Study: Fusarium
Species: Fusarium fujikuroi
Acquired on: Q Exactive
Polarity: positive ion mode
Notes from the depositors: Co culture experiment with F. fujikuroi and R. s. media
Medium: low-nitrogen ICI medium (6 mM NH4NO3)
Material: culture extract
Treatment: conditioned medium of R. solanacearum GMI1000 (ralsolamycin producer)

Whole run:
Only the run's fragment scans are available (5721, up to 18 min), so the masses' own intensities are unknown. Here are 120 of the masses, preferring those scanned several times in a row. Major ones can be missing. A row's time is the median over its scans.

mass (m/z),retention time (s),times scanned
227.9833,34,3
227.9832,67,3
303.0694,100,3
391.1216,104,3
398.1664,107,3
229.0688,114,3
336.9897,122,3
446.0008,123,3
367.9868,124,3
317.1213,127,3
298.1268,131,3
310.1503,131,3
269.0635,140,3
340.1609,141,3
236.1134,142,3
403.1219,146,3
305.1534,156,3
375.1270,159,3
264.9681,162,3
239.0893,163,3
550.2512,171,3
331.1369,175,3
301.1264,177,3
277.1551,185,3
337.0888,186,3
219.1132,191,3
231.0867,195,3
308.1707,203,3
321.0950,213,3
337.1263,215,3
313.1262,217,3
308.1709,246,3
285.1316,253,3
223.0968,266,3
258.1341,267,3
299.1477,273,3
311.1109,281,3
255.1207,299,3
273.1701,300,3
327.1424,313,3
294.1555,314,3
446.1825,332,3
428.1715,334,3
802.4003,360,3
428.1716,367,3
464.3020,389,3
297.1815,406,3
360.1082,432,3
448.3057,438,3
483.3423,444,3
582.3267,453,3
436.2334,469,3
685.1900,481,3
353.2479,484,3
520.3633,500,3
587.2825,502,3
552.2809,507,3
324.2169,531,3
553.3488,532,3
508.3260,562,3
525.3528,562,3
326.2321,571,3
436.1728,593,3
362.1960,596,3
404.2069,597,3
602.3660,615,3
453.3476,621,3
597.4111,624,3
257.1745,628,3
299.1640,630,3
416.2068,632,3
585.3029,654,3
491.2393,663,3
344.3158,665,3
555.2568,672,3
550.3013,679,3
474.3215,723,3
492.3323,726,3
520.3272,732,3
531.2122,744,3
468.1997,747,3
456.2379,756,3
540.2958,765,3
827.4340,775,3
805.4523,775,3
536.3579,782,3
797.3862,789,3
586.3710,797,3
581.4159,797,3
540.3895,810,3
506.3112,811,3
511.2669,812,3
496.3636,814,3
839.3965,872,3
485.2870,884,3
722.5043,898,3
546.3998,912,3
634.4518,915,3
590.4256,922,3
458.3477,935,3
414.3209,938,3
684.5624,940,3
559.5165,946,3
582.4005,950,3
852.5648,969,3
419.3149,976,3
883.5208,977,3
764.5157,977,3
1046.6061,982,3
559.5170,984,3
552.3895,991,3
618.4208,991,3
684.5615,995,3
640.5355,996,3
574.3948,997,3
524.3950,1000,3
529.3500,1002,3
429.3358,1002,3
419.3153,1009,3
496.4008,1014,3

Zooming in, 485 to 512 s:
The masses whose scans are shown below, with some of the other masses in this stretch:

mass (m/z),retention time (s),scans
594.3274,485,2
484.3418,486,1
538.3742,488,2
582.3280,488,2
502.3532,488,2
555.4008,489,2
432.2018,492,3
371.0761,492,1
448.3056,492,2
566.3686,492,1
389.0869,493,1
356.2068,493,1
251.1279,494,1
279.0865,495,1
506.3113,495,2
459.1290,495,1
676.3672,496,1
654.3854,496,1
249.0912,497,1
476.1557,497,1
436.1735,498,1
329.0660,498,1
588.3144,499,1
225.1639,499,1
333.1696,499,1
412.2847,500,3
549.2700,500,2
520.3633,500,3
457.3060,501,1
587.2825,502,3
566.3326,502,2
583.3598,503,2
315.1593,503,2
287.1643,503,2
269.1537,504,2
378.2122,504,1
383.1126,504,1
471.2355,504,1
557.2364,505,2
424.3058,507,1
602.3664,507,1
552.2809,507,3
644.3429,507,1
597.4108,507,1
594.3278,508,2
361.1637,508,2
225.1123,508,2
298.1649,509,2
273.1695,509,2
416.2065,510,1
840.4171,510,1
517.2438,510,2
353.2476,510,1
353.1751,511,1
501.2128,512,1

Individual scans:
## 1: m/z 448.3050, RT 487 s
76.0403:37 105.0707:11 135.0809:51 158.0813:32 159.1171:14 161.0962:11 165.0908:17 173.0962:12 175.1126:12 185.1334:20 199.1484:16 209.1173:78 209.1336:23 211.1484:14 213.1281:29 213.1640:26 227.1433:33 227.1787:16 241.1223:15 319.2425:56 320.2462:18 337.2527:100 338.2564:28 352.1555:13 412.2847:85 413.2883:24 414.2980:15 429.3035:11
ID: [M+H-H2O]+ of C26H43NO6; probably glycocholic acid, CC(CCC(=O)NCC(=O)O)C1CCC2C3C(O)CC4CC(O)CCC4(C)C3CC(O)C12C or a near isomer. Class: Steroids and steroid derivatives.
Assigned peaks:
- 412.2847 C26H38NO3+
- 337.2527 C24H33O+
- 319.2425 C24H31+
- 241.1223 C16H17O2+
- 227.1433 C16H19O+
- 213.1640 C16H21+
- 213.1281 C15H17O+
- 211.1484 C16H19+
- 209.1336 C16H17+
- 209.1173 C12H17O3+
- 199.1484 C15H19+
- 185.1334 C14H17+
- 175.1126 C12H15O+
- 173.0962 C12H13O+
- 165.0908 C10H13O2+
- 161.0962 C11H13O+
- 159.1171 C12H15+
- 158.0813 C7H12NO3+
- 135.0809 C9H11O+
- 105.0707 C8H9+
- 76.0403 C2H6NO2+

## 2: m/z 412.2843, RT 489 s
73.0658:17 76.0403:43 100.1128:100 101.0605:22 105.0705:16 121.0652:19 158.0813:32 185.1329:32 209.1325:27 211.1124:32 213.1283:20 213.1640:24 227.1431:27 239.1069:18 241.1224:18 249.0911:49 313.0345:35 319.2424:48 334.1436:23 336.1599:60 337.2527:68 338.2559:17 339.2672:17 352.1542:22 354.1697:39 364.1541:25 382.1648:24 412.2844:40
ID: Ion formula probably C26H38NO3+. Possibly formed in the source.
Assigned peaks:
- 412.2844 C26H38NO3+ precursor
- 337.2527 C24H33O+
- 319.2424 C24H31+
- 241.1224 C16H17O2+
- 239.1069 C16H15O2+
- 227.1431 C16H19O+
- 213.1640 C16H21+
- 213.1283 C15H17O+
- 211.1124 C15H15O+
- 209.1325 C16H17+
- 185.1329 C14H17+
- 158.0813 C7H12NO3+
- 121.0652 C8H9O+
- 105.0705 C8H9+
- 101.0605 C5H9O2+
- 100.1128 C6H14N+
- 76.0403 C2H6NO2+
- 73.0658 C4H9O+

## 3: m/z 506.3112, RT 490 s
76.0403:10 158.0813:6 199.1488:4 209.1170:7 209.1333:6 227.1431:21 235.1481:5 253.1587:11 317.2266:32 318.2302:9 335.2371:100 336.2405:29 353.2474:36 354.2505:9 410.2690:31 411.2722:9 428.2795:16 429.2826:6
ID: Ion C28H44NO7+, likely [M+H]+ of C28H43NO7; structure open.

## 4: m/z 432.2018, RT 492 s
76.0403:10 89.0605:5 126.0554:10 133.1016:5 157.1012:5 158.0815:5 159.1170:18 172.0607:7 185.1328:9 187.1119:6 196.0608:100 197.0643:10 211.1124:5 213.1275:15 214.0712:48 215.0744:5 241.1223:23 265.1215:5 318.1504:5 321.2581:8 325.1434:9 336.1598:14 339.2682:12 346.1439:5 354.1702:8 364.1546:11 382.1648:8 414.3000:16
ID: Probably not a sample metabolite as such: calcium adduct ion, CaC17H34N3O7+.

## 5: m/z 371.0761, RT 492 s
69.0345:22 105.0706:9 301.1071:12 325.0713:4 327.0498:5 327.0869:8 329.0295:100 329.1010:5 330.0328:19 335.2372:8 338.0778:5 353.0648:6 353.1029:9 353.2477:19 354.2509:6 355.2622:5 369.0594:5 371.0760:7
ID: Ion formula C19H15O8+; adduct and structure open. This ion alone may not settle the call.
Assigned peaks:
- 371.0760 C19H15O8+ precursor
- 353.0648 C19H13O7+
- 329.0295 C16H9O8+
- 327.0869 C18H15O6+
- 327.0498 C17H11O7+
- 325.0713 C18H13O6+
- 105.0706 C8H9+
- 69.0345 C4H5O+

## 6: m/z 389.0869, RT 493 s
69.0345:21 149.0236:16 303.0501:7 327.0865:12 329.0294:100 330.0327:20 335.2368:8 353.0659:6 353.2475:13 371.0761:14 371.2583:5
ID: Ion C19H17O9+, likely [M+H]+ of C19H16O9; structure open.
Assigned peaks:
- 371.0761 C19H15O8+
- 353.0659 C19H13O7+
- 329.0294 C16H9O8+
- 327.0865 C18H15O6+
- 303.0501 C15H11O7+
- 149.0236 C8H5O3+
- 69.0345 C4H5O+

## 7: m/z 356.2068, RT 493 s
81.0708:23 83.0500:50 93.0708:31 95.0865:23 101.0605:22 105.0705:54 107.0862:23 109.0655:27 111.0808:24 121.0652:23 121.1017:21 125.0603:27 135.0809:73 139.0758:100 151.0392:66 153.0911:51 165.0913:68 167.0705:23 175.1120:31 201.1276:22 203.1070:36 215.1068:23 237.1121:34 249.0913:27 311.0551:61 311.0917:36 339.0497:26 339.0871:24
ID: Ion C18H30NO6+, likely [M+NH4]+ of C18H26O6; structure open.
Assigned peaks:
- 237.1121 C13H17O4+
- 175.1120 C12H15O+
- 167.0705 C9H11O3+
- 165.0913 C10H13O2+
- 153.0911 C9H13O2+
- 151.0392 C8H7O3+
- 139.0758 C8H11O2+
- 135.0809 C9H11O+
- 125.0603 C7H9O2+
- 121.1017 C9H13+
- 121.0652 C8H9O+
- 111.0808 C7H11O+
- 109.0655 C7H9O+
- 107.0862 C8H11+
- 105.0705 C8H9+
- 101.0605 C5H9O2+
- 95.0865 C7H11+
- 93.0708 C7H9+
- 83.0500 C5H7O+
- 81.0708 C6H9+

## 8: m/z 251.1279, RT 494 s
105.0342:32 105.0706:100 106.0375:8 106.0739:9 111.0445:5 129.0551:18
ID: Ion C14H19O4+, likely [M+H]+ of C14H18O4; structure open.
Assigned peaks:
- 129.0551 C6H9O3+
- 111.0445 C6H7O2+
- 105.0706 C8H9+
- 105.0342 C7H5O+
Chance of each structure for C14H18O4 [M+H]+:
- 0.10 6-oxo-6-(2-phenylethoxy)hexanoic acid, O=C(O)CCCCC(=O)OCCc1ccccc1 (in silico)
- 0.06 phenethyl 5-hydroxy-4-oxohexanoate, CC(O)C(=O)CCC(=O)OCCc1ccccc1
- 0.84 something else

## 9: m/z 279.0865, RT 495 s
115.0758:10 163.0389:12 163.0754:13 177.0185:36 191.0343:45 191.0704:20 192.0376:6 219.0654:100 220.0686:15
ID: Ion C14H15O6+, likely [M+H]+ of C14H14O6; structure open.
Assigned peaks:
- 219.0654 C12H11O4+
- 191.0704 C11H11O3+
- 191.0343 C10H7O4+
- 177.0185 C9H5O4+
- 163.0754 C10H11O2+
- 163.0389 C9H7O3+
- 115.0758 C6H11O2+

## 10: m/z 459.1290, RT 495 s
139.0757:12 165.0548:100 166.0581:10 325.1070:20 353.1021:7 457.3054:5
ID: Ion C23H23O10+, likely [M+H]+ of C23H22O10; structure open.
Assigned peaks:
- 353.1021 C20H17O6+
- 325.1070 C19H17O5+
- 165.0548 C9H9O3+
- 139.0757 C8H11O2+

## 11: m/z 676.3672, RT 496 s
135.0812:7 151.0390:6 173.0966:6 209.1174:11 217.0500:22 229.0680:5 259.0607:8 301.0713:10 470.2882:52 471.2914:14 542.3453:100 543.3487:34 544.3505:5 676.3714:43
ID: Ion C34H55NNaO11+, likely [M+Na]+ of C34H55NO11; structure open. Class: Steroids and steroid derivatives. This ion alone may not settle the call.
Assigned peaks:
- 676.3714 C34H55NNaO11+ precursor
- 542.3453 C30H49NNaO6+
- 470.2882 C26H41NNaO5+
- 301.0713 C16H13O6+
- 259.0607 C14H11O5+
- 229.0680 C8H14NaO6+
- 217.0500 C12H9O4+
- 209.1174 C12H17O3+
- 173.0966 C12H13O+
- 151.0390 C8H7O3+
- 135.0812 C9H11O+

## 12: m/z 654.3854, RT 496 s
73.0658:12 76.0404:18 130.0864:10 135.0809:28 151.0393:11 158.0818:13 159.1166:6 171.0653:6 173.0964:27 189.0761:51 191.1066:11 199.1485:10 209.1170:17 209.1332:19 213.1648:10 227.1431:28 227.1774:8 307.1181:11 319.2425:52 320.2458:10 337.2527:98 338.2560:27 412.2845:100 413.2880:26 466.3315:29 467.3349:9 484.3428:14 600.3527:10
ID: Comes out with scan 11, and the two masses fit one molecule, C34H55NO11, as [M+Na]+ there and [M+H]+ here. That would make the ion C34H56NO11+.
Assigned peaks:
- 484.3428 C30H46NO4+
- 466.3315 C27H46O6+•
- 412.2845 C26H38NO3+
- 337.2527 C24H33O+
- 319.2425 C24H31+
- 307.1181 C16H19O6+
- 227.1431 C16H19O+
- 213.1648 C16H21+
- 209.1332 C16H17+
- 209.1170 C12H17O3+
- 199.1485 C15H19+
- 191.1066 C12H15O2+
- 189.0761 C8H13O5+
- 173.0964 C12H13O+
- 171.0653 C8H11O4+
- 159.1166 C12H15+
- 158.0818 C7H12NO3+
- 151.0393 C8H7O3+
- 135.0809 C9H11O+
- 130.0864 C6H12NO2+
- 76.0404 C2H6NO2+
- 73.0658 C4H9O+

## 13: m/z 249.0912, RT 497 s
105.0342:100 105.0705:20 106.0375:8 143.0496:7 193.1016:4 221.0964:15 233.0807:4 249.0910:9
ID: Ion formula C17H13O2+; adduct and structure open.
Assigned peaks:
- 249.0910 C17H13O2+ precursor
- 221.0964 C16H13O+
- 193.1016 C15H13+
- 143.0496 C10H7O+
- 105.0342 C7H5O+

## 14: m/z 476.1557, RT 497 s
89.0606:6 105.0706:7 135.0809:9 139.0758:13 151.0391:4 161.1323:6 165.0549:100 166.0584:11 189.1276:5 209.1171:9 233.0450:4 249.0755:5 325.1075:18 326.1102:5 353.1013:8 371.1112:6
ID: Appears at about the same time as scan 10, and together they fit one molecule, C23H22O10, as [M+H]+ there and [M+NH4]+ here. So this ion is probably C23H26NO10+.
Assigned peaks:
- 353.1013 C20H17O6+
- 325.1075 C19H17O5+
- 249.0755 C13H13O5+
- 233.0450 C12H9O5+
- 209.1171 C12H17O3+
- 189.1276 C13H17O+
- 165.0549 C9H9O3+
- 161.1323 C12H17+
- 151.0391 C8H7O3+
- 139.0758 C8H11O2+
- 135.0809 C9H11O+
- 105.0706 C8H9+
- 89.0606 C4H9O2+

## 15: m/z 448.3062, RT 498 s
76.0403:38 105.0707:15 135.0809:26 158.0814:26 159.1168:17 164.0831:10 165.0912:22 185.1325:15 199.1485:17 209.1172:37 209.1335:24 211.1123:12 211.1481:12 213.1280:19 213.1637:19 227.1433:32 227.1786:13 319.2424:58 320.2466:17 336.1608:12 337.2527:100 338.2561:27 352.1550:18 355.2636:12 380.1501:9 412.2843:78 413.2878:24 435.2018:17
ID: [M+H-H2O]+ of C26H43NO6; probably glycocholic acid, CC(CCC(=O)NCC(=O)O)C1CCC2C3C(O)CC4CC(O)CCC4(C)C3CC(O)C12C or a near isomer. Class: Steroids and steroid derivatives.
Assigned peaks:
- 412.2843 C26H38NO3+
- 355.2636 C24H35O2+
- 337.2527 C24H33O+
- 319.2424 C24H31+
- 227.1433 C16H19O+
- 213.1637 C16H21+
- 213.1280 C15H17O+
- 211.1481 C16H19+
- 211.1123 C15H15O+
- 209.1335 C16H17+
- 209.1172 C12H17O3+
- 199.1485 C15H19+
- 185.1325 C14H17+
- 165.0912 C10H13O2+
- 159.1168 C12H15+
- 158.0814 C7H12NO3+
- 135.0809 C9H11O+
- 105.0707 C8H9+
- 76.0403 C2H6NO2+

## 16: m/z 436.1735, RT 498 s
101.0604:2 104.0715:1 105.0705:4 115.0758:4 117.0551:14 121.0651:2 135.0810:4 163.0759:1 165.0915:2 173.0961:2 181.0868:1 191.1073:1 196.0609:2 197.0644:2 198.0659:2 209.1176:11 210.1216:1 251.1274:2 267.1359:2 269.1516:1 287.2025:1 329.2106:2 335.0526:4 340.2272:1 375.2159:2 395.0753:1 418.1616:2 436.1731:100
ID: Ion C23H27NNaO6+, likely [M+Na]+ of C23H27NO6; structure open. This ion alone may not settle the call.
Assigned peaks:
- 436.1731 C23H27NNaO6+ precursor
- 418.1616 C23H25NNaO5+
- 335.0526 C17H12NaO6+
- 269.1516 C16H22NaO2+
- 267.1359 C16H20NaO2+
- 251.1274 C14H19O4+
- 209.1176 C12H17O3+
- 198.0659 C11H11NaO2+•
- 196.0609 C9H10NO4+
- 191.1073 C12H15O2+
- 181.0868 C10H13O3+
- 173.0961 C12H13O+
- 165.0915 C10H13O2+
- 163.0759 C10H11O2+
- 135.0810 C9H11O+
- 121.0651 C8H9O+
- 117.0551 C5H9O3+
- 115.0758 C6H11O2+
- 105.0705 C8H9+
- 104.0715 C4H10NO2+
- 101.0604 C5H9O2+

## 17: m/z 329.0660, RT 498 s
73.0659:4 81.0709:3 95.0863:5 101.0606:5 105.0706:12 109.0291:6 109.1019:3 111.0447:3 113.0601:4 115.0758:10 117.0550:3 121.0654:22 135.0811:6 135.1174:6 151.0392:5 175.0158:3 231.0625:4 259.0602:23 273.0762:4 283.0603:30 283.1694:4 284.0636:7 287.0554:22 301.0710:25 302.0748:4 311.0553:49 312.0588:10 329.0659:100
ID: Ion C17H13O7+, likely [M+H]+ of C17H12O7; structure open.
Assigned peaks:
- 329.0659 C17H13O7+ precursor
- 311.0553 C17H11O6+
- 301.0710 C16H13O6+
- 287.0554 C15H11O6+
- 283.0603 C16H11O5+
- 273.0762 C15H13O5+
- 259.0602 C14H11O5+
- 151.0392 C8H7O3+
- 111.0447 C6H7O2+
- 109.0291 C6H5O2+
Chance of each structure for C17H12O7 [M+H]+:
- 0.13 Aflatoxin Q1, COc1cc2c(c3oc(=O)c4c(c13)C(O)CC4=O)C1C=COC1O2
- 0.07 Aflatoxin M1, COc1cc2c(c3oc(=O)c4c(c13)CCC4=O)C1(O)C=COC1O2
- 0.80 something else

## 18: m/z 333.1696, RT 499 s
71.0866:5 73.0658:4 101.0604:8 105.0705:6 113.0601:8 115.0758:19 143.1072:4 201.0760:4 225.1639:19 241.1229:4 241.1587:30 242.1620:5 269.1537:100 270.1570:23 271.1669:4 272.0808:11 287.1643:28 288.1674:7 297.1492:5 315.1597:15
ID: Ion formula C19H25O5+; adduct and structure open. Class: Prenol lipids.
Assigned peaks:
- 315.1597 C19H23O4+
- 297.1492 C19H21O3+
- 287.1643 C18H23O3+
- 269.1537 C18H21O2+
- 241.1587 C17H21O+
- 241.1229 C16H17O2+
- 225.1639 C17H21+
- 201.0760 C9H13O5+
- 143.1072 C8H15O2+
- 115.0758 C6H11O2+
- 113.0601 C6H9O2+
- 105.0705 C8H9+
- 101.0604 C5H9O2+
- 73.0658 C4H9O+
- 71.0866 C5H11+

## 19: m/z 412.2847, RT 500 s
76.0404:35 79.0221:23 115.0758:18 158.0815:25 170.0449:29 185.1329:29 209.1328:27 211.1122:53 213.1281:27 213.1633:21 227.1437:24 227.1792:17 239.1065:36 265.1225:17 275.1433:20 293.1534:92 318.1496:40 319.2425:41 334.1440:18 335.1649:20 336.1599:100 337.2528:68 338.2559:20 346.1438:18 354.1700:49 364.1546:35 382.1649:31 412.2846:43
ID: Ion formula probably C26H38NO3+. Possibly formed in the source. Much of the strong signal is not assigned to this ion.

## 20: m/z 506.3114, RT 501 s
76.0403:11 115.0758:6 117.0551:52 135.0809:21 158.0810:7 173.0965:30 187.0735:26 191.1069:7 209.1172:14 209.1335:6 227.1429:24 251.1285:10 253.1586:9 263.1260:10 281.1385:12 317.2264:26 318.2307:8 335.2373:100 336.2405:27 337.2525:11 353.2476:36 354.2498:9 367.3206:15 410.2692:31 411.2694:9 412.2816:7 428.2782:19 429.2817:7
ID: Ion C28H44NO7+, likely [M+H]+ of C28H43NO7; structure open. Class: Steroids and steroid derivatives. This scan alone may not settle the call.
Assigned peaks:
- 428.2782 C23H40O7+•
- 410.2692 C26H36NO3+
- 353.2476 C24H33O2+
- 337.2525 C24H33O+
- 281.1385 C15H21O5+
- 253.1586 C18H21O+
- 251.1285 C14H19O4+
- 227.1429 C16H19O+
- 209.1335 C16H17+
- 209.1172 C12H17O3+
- 191.1069 C12H15O2+
- 173.0965 C12H13O+
- 158.0810 C7H12NO3+
- 135.0809 C9H11O+
- 117.0551 C5H9O3+
- 115.0758 C6H11O2+
- 76.0403 C2H6NO2+

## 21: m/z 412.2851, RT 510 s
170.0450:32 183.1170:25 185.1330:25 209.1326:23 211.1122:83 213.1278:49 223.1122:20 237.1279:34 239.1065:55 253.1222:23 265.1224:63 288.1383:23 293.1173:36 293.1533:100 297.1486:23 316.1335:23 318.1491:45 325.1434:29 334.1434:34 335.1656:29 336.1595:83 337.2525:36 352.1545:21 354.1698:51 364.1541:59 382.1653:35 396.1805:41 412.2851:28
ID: Ion formula probably C26H38NO3+. Possibly formed in the source. Much of the strong signal is not assigned to this ion.

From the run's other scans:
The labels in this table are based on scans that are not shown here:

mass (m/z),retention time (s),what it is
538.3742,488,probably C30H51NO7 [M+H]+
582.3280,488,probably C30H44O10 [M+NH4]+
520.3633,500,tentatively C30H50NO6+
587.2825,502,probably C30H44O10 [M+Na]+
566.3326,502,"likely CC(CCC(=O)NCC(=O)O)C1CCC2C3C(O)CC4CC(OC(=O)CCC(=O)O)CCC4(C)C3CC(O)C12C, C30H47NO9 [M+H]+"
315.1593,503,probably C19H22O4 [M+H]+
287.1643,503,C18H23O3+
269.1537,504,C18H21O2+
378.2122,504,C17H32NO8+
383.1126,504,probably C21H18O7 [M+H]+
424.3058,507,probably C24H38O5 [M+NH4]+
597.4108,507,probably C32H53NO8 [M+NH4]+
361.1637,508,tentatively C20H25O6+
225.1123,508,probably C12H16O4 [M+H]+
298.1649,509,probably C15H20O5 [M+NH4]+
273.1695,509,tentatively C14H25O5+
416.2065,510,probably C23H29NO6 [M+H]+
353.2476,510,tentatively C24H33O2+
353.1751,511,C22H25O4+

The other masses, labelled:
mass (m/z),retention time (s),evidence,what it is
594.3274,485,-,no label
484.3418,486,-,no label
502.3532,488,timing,probably [M+H-2H2O]+ of the molecule that gives 538.3742 (C30H51NO7)
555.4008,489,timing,probably [M+NH4]+ of the molecule that gives 538.3742 (C30H51NO7)
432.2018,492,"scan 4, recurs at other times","probably a calcium adduct ion (perhaps background, or a peak's tail)"
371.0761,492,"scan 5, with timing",probably [M+H-H2O]+ of the molecule that gives 389.0869 (C19H16O9)
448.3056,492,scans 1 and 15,"likely glycocholic acid or an isomer, C26H43NO6 [M+H-H2O]+"
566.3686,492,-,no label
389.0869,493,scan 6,probably C19H16O9 [M+H]+
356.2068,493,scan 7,probably C18H26O6 [M+NH4]+
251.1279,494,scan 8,probably C14H18O4 [M+H]+
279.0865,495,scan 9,probably C14H14O6 [M+H]+
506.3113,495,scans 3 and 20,probably C28H43NO7 [M+H]+
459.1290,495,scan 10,probably C23H22O10 [M+H]+
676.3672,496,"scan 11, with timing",probably [M+Na]+ of the molecule that gives 654.3854 (C34H55NO11)
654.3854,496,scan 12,probably C34H55NO11 [M+H]+
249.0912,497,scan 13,C17H13O2+
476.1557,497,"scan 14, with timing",probably [M+NH4]+ of the molecule that gives 459.1290 (C23H22O10)
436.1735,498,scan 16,probably C23H27NO6 [M+Na]+
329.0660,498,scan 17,probably C17H12O7 [M+H]+
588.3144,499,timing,probably [M+Na]+ of the molecule that gives 566.3326 (C30H47NO9)
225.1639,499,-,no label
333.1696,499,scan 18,C19H25O5+
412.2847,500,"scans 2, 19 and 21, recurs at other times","tentatively C26H38NO3+ (perhaps background, or a peak's tail)"
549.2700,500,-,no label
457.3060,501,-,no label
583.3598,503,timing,probably [M+NH4]+ of the molecule that gives 566.3326 (C30H47NO9)
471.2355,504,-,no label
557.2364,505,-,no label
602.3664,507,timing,probably [M+Na]+ of the molecule that gives 597.4108 (C32H53NO8)
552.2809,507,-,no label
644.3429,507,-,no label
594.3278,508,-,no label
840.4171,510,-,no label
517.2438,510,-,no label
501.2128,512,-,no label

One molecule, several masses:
- At 488 s, 3 masses probably come from one molecule, C30H51NO7: 538.3742 [M+H]+, 555.4008 [M+NH4]+ and 502.3532 [M+H-2H2O]+.
- At 493 s, 2 masses probably come from one molecule, C19H16O9: 389.0869 [M+H]+ and 371.0761 [M+H-H2O]+.
- At 495 s, 2 masses probably come from one molecule, C23H22O10: 459.1290 [M+H]+ and 476.1557 [M+NH4]+.
- At 496 s, 2 masses probably come from one molecule, C34H55NO11: 654.3854 [M+H]+ and 676.3672 [M+Na]+.
- At 502 s, 3 masses probably come from one molecule, likely CC(CCC(=O)NCC(=O)O)C1CCC2C3C(O)CC4CC(OC(=O)CCC(=O)O)CCC4(C)C3CC(O)C12C (C30H47NO9): 566.3326 [M+H]+, 588.3144 [M+Na]+ and 583.3598 [M+NH4]+.
- At 507 s, 2 masses probably come from one molecule, C32H53NO8: 597.4108 [M+NH4]+ and 602.3664 [M+Na]+.